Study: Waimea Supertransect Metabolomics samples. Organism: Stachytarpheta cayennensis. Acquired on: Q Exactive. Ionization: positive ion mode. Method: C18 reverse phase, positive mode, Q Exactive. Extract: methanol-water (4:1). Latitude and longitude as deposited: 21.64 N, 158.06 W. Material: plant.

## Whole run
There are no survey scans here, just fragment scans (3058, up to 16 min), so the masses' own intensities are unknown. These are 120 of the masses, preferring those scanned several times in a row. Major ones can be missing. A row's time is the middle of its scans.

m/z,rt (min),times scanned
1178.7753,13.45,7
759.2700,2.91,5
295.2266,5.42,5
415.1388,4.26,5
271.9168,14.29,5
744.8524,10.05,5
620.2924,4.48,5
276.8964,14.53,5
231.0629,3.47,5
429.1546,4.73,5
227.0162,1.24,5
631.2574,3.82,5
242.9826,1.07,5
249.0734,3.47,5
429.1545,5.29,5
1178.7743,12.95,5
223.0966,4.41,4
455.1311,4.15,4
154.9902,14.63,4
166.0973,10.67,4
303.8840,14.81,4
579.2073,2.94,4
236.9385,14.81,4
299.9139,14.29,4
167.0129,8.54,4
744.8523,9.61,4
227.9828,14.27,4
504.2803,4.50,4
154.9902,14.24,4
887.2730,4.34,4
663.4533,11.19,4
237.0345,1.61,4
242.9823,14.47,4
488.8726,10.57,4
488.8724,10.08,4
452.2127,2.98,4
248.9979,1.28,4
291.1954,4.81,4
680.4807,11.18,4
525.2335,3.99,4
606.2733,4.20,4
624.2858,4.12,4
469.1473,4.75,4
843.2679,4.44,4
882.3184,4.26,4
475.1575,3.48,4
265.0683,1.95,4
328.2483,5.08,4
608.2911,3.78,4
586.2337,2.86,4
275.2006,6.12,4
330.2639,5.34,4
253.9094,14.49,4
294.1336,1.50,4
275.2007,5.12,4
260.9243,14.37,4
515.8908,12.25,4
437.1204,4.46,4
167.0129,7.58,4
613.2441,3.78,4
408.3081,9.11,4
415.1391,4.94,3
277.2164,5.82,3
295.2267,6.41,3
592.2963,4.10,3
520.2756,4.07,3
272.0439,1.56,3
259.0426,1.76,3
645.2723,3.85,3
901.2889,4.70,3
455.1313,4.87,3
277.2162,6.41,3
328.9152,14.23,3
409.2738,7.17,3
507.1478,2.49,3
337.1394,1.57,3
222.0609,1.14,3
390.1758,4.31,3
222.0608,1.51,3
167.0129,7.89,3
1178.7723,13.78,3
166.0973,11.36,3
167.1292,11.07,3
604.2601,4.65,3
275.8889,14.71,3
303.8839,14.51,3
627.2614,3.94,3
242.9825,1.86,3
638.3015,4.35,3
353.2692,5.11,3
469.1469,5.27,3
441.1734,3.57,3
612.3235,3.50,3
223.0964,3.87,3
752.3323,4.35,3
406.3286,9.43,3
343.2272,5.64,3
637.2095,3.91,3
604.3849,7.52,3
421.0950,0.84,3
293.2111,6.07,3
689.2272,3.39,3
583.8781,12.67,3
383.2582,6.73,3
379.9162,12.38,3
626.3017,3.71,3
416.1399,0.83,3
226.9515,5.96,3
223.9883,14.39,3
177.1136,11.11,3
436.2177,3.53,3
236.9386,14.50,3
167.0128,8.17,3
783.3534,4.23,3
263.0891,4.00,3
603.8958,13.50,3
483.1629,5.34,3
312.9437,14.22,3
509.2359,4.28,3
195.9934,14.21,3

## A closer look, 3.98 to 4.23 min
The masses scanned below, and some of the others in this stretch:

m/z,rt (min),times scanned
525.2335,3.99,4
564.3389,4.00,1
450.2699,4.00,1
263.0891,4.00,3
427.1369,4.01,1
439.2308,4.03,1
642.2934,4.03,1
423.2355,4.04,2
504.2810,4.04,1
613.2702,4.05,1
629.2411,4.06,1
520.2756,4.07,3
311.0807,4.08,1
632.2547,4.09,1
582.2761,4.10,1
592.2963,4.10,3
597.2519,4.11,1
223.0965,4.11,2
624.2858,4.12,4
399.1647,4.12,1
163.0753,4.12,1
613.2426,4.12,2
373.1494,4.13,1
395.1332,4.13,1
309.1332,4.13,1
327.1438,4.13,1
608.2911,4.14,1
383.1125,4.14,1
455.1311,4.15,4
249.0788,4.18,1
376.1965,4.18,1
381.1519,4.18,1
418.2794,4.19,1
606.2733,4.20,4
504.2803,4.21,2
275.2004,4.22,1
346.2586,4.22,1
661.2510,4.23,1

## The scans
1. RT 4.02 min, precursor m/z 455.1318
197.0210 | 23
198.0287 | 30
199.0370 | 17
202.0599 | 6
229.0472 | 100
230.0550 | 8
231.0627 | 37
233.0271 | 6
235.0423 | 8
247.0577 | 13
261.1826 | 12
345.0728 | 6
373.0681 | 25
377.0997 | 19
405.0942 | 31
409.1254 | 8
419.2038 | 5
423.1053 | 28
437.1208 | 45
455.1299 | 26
Ion formula probably C22H24NaO9+.
Peak assignments:
  197.0210 C10H6NaO3+
  198.0287 C10H7NaO3+•
  199.0370 C10H8NaO3+
  229.0472 C11H10NaO4+
  231.0627 C11H12NaO4+
  233.0271 C6H10NaO8+
  235.0423 C6H12NaO8+
  247.0577 C11H12NaO5+
  377.0997 C20H18NaO6+ loss of C2H6O3
  409.1254 C21H22NaO7+ loss of CH2O2
  423.1053 C21H20NaO8+ loss of CH4O
  437.1208 C22H22NaO8+ loss of H2O
  455.1299 precursor

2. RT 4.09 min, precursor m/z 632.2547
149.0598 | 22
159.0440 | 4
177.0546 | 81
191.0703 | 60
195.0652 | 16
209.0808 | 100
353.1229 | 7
Likely formula C28H38O15 ([M+NH4]+, ion C28H42NO15+). Class: Prenol lipids.
Peak assignments:
  149.0598 C9H9O2+
  159.0440 C10H7O2+
  177.0546 C10H9O3+
  191.0703 C11H11O3+
  195.0652 C10H11O4+
  209.0808 C11H13O4+
  353.1229 C17H21O8+

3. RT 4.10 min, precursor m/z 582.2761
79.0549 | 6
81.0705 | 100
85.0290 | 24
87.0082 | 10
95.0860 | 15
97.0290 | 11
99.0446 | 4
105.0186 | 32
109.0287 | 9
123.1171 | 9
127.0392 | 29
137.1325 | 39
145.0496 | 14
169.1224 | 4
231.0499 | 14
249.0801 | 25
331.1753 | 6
Likely formula C25H40O14 ([M+NH4]+, ion C25H44NO14+).
Peak assignments:
  79.0549 C6H7+
  81.0705 C6H9+
  85.0290 C4H5O2+
  87.0082 C3H3O3+
  95.0860 C7H11+
  97.0290 C5H5O2+
  99.0446 C5H7O2+
  105.0186 C3H5O4+
  109.0287 C6H5O2+
  123.1171 C9H15+
  127.0392 C6H7O3+
  137.1325 C10H17+
  145.0496 C6H9O4+
  169.1224 C10H17O2+
  231.0499 C9H11O7+
  331.1753 C16H27O7+

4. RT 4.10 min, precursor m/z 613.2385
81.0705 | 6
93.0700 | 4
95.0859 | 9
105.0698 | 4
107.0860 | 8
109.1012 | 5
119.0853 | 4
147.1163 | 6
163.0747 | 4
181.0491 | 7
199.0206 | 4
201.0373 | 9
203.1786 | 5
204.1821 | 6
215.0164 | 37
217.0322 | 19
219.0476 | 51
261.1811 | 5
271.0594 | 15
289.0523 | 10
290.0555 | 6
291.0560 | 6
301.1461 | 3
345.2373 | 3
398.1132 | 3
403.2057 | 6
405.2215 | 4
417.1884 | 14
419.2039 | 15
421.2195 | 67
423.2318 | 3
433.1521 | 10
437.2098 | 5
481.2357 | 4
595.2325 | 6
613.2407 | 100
Small ions: 109.1012 C8H13+, 107.0860 C8H11+, 105.0698 C8H9+, 95.0859 C7H11+, 93.0700 C7H9+, 81.0705 C6H9+.

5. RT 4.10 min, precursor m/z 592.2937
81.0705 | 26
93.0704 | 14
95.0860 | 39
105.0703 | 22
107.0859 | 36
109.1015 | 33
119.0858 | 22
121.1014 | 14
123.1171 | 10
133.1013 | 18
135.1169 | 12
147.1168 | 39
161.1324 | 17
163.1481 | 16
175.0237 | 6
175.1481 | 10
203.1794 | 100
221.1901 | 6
Likely formula C27H42O13 ([M+NH4]+, ion C27H46NO13+).
Peak assignments:
  81.0705 C6H9+
  93.0704 C7H9+
  95.0860 C7H11+
  105.0703 C8H9+
  107.0859 C8H11+
  109.1015 C8H13+
  119.0858 C9H11+
  121.1014 C9H13+
  123.1171 C9H15+
  133.1013 C10H13+
  135.1169 C10H15+
  147.1168 C11H15+
  161.1324 C12H17+
  163.1481 C12H19+
  175.0237 C6H7O6+
  175.1481 C13H19+
  203.1794 C15H23+
  221.1901 C15H25O+

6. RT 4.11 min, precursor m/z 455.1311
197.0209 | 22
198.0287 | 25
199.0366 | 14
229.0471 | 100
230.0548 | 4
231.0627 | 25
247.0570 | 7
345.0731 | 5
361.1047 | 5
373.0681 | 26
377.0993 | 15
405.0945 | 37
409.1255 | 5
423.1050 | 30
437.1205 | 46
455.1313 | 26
Ion formula probably C22H24NaO9+.
Peak assignments:
  197.0209 C10H6NaO3+
  198.0287 C10H7NaO3+•
  199.0366 C10H8NaO3+
  229.0471 C11H10NaO4+
  231.0627 C11H12NaO4+
  361.1047 C20H18NaO5+ loss of C2H6O4
  377.0993 C20H18NaO6+ loss of C2H6O3
  409.1255 C21H22NaO7+ loss of CH2O2
  423.1050 C21H20NaO8+ loss of CH4O
  437.1205 C22H22NaO8+ loss of H2O
  455.1313 precursor

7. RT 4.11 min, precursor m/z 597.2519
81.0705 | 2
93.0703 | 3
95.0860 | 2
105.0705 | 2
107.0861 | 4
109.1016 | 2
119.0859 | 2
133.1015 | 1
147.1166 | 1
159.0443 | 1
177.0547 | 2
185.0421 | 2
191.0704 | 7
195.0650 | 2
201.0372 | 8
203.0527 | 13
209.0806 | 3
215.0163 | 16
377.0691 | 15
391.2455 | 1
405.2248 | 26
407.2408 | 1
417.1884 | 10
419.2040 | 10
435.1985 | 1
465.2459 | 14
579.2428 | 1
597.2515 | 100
Elutes with scan 5, and together they fit one molecule, C27H42O13, as [M+NH4]+ there and [M+Na]+ here. That would make the ion C27H42NaO13+.
Peak assignments:
  81.0705 C6H9+
  93.0703 C7H9+
  95.0860 C7H11+
  105.0705 C8H9+
  107.0861 C8H11+
  109.1016 C8H13+
  119.0859 C9H11+
  133.1015 C10H13+
  147.1166 C11H15+
  159.0443 C10H7O2+
  177.0547 C10H9O3+
  185.0421 C6H10NaO5+
  191.0704 C11H11O3+
  195.0650 C10H11O4+
  201.0372 C6H10NaO6+
  203.0527 C6H12NaO6+
  209.0806 C11H13O4+
  215.0163 C6H8NaO7+
  377.0691 C12H18NaO12+
  391.2455 C21H36NaO5+
  405.2248 C21H34NaO6+
  407.2408 C21H36NaO6+
  417.1884 C21H30NaO7+
  419.2040 C21H32NaO7+
  465.2459 C23H38NaO8+
  579.2428 C27H40NaO12+ loss of H2O
  597.2515 precursor

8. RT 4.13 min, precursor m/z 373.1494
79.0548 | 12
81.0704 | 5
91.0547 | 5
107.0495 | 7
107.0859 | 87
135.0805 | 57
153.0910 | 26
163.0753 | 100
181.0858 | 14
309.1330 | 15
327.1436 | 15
Likely formula C17H24O9 ([M+H]+, ion C17H25O9+).
Peak assignments:
  79.0548 C6H7+
  81.0704 C6H9+
  91.0547 C7H7+
  107.0495 C7H7O+
  107.0859 C8H11+
  135.0805 C9H11O+
  153.0910 C9H13O2+
  163.0753 C10H11O2+
  181.0858 C10H13O3+
  327.1436 C16H23O7+ loss of CH2O2

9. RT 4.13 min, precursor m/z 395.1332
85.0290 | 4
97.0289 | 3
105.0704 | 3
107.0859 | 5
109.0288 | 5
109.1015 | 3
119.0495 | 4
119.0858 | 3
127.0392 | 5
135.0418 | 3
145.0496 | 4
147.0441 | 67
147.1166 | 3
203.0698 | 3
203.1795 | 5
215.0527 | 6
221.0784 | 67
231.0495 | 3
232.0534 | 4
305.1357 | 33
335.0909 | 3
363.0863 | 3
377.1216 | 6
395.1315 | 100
Likely formula C17H24O9 ([M+Na]+, ion C17H24NaO9+).
Peak assignments:
  85.0290 C4H5O2+
  97.0289 C5H5O2+
  105.0704 C8H9+
  107.0859 C8H11+
  109.0288 C6H5O2+
  109.1015 C8H13+
  119.0495 C8H7O+
  119.0858 C9H11+
  127.0392 C6H7O3+
  135.0418 C6H8NaO2+
  145.0496 C6H9O4+
  147.0441 C9H7O2+
  147.1166 C11H15+
  215.0527 C7H12NaO6+
  221.0784 C10H14NaO4+
  305.1357 C15H22NaO5+ loss of C2H2O4
  377.1216 C17H22NaO8+ loss of H2O
  395.1315 precursor

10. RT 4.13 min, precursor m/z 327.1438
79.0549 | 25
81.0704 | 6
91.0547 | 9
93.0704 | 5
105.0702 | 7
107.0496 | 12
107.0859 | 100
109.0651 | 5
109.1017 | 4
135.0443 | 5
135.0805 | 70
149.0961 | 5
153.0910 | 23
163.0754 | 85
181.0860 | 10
Composition C16H23O7+; not identified further.
Peak assignments:
  79.0549 C6H7+
  81.0704 C6H9+
  91.0547 C7H7+
  93.0704 C7H9+
  105.0702 C8H9+
  107.0496 C7H7O+
  107.0859 C8H11+
  109.0651 C7H9O+
  109.1017 C8H13+
  135.0443 C8H7O2+
  135.0805 C9H11O+
  149.0961 C10H13O+
  153.0910 C9H13O2+
  163.0754 C10H11O2+
  181.0860 C10H13O3+

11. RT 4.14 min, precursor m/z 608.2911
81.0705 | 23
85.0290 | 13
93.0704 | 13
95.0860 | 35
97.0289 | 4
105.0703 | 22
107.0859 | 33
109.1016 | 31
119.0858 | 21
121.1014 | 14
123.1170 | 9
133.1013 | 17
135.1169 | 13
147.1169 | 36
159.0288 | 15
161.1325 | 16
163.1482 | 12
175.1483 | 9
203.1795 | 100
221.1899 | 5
Likely formula C27H42O14 ([M+NH4]+, ion C27H46NO14+).
Peak assignments:
  81.0705 C6H9+
  85.0290 C4H5O2+
  93.0704 C7H9+
  95.0860 C7H11+
  97.0289 C5H5O2+
  105.0703 C8H9+
  107.0859 C8H11+
  109.1016 C8H13+
  119.0858 C9H11+
  121.1014 C9H13+
  123.1170 C9H15+
  133.1013 C10H13+
  135.1169 C10H15+
  147.1169 C11H15+
  159.0288 C6H7O5+
  161.1325 C12H17+
  163.1482 C12H19+
  175.1483 C13H19+
  203.1795 C15H23+
  221.1899 C15H25O+

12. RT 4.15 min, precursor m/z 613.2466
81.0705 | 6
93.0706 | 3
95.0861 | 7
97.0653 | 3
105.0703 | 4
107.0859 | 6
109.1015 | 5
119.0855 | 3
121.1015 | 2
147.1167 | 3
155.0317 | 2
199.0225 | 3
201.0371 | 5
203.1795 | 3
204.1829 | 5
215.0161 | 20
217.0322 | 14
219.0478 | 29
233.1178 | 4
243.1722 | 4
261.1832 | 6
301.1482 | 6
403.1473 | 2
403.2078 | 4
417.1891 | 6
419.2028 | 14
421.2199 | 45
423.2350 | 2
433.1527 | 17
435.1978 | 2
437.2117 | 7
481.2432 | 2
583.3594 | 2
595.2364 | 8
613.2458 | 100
Likely formula C27H42O14 ([M+Na]+, ion C27H42NaO14+). This scan alone may not settle the call.
Peak assignments:
  81.0705 C6H9+
  93.0706 C7H9+
  95.0861 C7H11+
  97.0653 C6H9O+
  105.0703 C8H9+
  107.0859 C8H11+
  109.1015 C8H13+
  119.0855 C9H11+
  121.1015 C9H13+
  147.1167 C11H15+
  155.0317 C5H8NaO4+
  199.0225 C6H8NaO6+
  201.0371 C6H10NaO6+
  203.1795 C15H23+
  215.0161 C6H8NaO7+
  217.0322 C6H10NaO7+
  219.0478 C6H12NaO7+
  233.1178 C14H17O3+
  243.1722 C15H24NaO+
  261.1832 C15H26NaO2+
  417.1891 C21H30NaO7+
  421.2199 C21H34NaO7+
  423.2350 C21H36NaO7+
  595.2364 C27H40NaO13+ loss of H2O
  613.2458 precursor

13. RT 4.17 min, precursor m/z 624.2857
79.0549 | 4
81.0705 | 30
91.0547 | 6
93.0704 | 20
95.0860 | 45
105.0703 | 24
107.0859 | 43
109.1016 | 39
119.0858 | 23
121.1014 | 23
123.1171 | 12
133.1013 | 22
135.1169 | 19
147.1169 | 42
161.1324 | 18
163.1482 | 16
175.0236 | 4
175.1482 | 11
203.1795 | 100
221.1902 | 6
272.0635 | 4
Likely formula C27H42O15 ([M+NH4]+, ion C27H46NO15+).
Peak assignments:
  79.0549 C6H7+
  81.0705 C6H9+
  91.0547 C7H7+
  93.0704 C7H9+
  95.0860 C7H11+
  105.0703 C8H9+
  107.0859 C8H11+
  109.1016 C8H13+
  119.0858 C9H11+
  121.1014 C9H13+
  123.1171 C9H15+
  133.1013 C10H13+
  135.1169 C10H15+
  147.1169 C11H15+
  161.1324 C12H17+
  163.1482 C12H19+
  175.0236 C6H7O6+
  175.1482 C13H19+
  203.1795 C15H23+
  221.1902 C15H25O+

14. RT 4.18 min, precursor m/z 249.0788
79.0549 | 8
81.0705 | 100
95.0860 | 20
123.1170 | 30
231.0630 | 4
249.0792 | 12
Small ions: 123.1170 C9H15+, 95.0860 C7H11+, 81.0705 C6H9+, 79.0549 C6H7+. Candidate ion formulas, none certain: C10H17O5S+, score 0.38.

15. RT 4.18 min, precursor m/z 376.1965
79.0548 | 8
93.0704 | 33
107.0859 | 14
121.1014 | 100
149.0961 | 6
Likely formula C17H26O8 ([M+NH4]+, ion C17H30NO8+).
Peak assignments:
  79.0548 C6H7+
  93.0704 C7H9+
  107.0859 C8H11+
  121.1014 C9H13+
  149.0961 C10H13O+

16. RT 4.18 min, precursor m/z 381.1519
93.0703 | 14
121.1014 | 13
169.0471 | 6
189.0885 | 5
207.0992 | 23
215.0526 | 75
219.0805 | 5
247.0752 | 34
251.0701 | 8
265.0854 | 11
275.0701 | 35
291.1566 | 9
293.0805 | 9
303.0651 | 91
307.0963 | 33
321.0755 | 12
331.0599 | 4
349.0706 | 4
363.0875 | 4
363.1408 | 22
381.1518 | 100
Elutes with scan 15, and the two masses fit one molecule, C17H26O8, as [M+NH4]+ there and [M+Na]+ here. So this ion is probably C17H26NaO8+.

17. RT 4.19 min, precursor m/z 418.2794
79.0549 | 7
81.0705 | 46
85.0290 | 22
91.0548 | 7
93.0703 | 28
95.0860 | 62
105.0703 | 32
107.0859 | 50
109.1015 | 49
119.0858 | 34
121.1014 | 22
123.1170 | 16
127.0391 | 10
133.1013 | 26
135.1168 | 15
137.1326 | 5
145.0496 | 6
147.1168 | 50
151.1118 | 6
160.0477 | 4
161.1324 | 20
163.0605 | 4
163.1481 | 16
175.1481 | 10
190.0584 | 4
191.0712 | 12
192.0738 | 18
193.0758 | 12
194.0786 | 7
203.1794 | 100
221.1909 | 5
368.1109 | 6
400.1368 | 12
Likely formula C21H36O7 ([M+NH4]+, ion C21H40NO7+). Class: Prenol lipids.
Peak assignments:
  79.0549 C6H7+
  81.0705 C6H9+
  85.0290 C4H5O2+
  91.0548 C7H7+
  93.0703 C7H9+
  95.0860 C7H11+
  105.0703 C8H9+
  107.0859 C8H11+
  109.1015 C8H13+
  119.0858 C9H11+
  121.1014 C9H13+
  123.1170 C9H15+
  127.0391 C6H7O3+
  133.1013 C10H13+
  135.1168 C10H15+
  137.1326 C10H17+
  145.0496 C6H9O4+
  147.1168 C11H15+
  151.1118 C10H15O+
  161.1324 C12H17+
  163.0605 C6H11O5+
  163.1481 C12H19+
  175.1481 C13H19+
  191.0712 C11H11O3+
  203.1794 C15H23+
  221.1909 C15H25O+

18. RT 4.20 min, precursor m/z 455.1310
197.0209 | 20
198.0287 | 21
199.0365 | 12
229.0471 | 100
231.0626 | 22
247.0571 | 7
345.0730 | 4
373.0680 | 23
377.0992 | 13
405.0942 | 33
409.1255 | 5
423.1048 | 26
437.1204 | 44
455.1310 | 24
Ion formula probably C22H24NaO9+.
Peak assignments:
  197.0209 C10H6NaO3+
  198.0287 C10H7NaO3+•
  199.0365 C10H8NaO3+
  229.0471 C11H10NaO4+
  231.0626 C11H12NaO4+
  377.0992 C20H18NaO6+ loss of C2H6O3
  409.1255 C21H22NaO7+ loss of CH2O2
  423.1048 C21H20NaO8+ loss of CH4O
  437.1204 C22H22NaO8+ loss of H2O
  455.1310 precursor

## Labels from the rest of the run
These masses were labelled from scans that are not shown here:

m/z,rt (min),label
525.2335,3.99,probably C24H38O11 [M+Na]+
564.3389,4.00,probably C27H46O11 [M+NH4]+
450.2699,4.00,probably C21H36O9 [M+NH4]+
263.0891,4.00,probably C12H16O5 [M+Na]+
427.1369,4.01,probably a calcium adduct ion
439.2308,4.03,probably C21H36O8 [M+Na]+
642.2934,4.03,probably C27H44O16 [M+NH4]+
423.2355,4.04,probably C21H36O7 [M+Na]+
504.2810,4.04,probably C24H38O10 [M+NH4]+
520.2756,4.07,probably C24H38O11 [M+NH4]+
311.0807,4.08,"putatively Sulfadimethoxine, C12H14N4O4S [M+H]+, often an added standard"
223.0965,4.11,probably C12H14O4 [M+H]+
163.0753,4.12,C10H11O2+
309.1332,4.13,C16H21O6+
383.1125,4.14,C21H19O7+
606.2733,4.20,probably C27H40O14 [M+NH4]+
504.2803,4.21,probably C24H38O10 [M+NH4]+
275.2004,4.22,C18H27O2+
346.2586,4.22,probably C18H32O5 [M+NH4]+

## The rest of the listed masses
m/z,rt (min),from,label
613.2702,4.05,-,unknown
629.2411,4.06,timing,probably [M+Na]+ of the molecule that gives 624.2858 (C27H42O15)
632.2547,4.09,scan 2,probably C28H38O15 [M+NH4]+
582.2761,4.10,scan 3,probably C25H40O14 [M+NH4]+
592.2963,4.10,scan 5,probably C27H42O13 [M+NH4]+
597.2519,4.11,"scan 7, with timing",probably [M+Na]+ of the molecule that gives 592.2963 (C27H42O13)
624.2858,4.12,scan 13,probably C27H42O15 [M+NH4]+
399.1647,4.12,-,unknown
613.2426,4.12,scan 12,probably C27H42O14 [M+Na]+
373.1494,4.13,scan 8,probably C17H24O9 [M+H]+
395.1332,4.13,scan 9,probably C17H24O9 [M+Na]+
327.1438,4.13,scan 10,C16H23O7+
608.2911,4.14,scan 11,probably C27H42O14 [M+NH4]+
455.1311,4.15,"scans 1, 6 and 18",tentatively C22H24NaO9+
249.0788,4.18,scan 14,unknown
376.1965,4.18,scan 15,probably C17H26O8 [M+NH4]+
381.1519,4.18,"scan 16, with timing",probably [M+Na]+ of the molecule that gives 376.1965 (C17H26O8)
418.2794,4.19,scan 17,probably C21H36O7 [M+NH4]+
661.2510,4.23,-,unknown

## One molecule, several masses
- At 4.10 min, 2 masses probably come from one molecule, C27H42O13: 592.2963 [M+NH4]+ and 597.2519 [M+Na]+.
- At 4.12 min, 2 masses probably come from one molecule, C27H42O15: 624.2858 [M+NH4]+ and 629.2411 [M+Na]+.
- At 4.18 min, 2 masses probably come from one molecule, C17H26O8: 376.1965 [M+NH4]+ and 381.1519 [M+Na]+.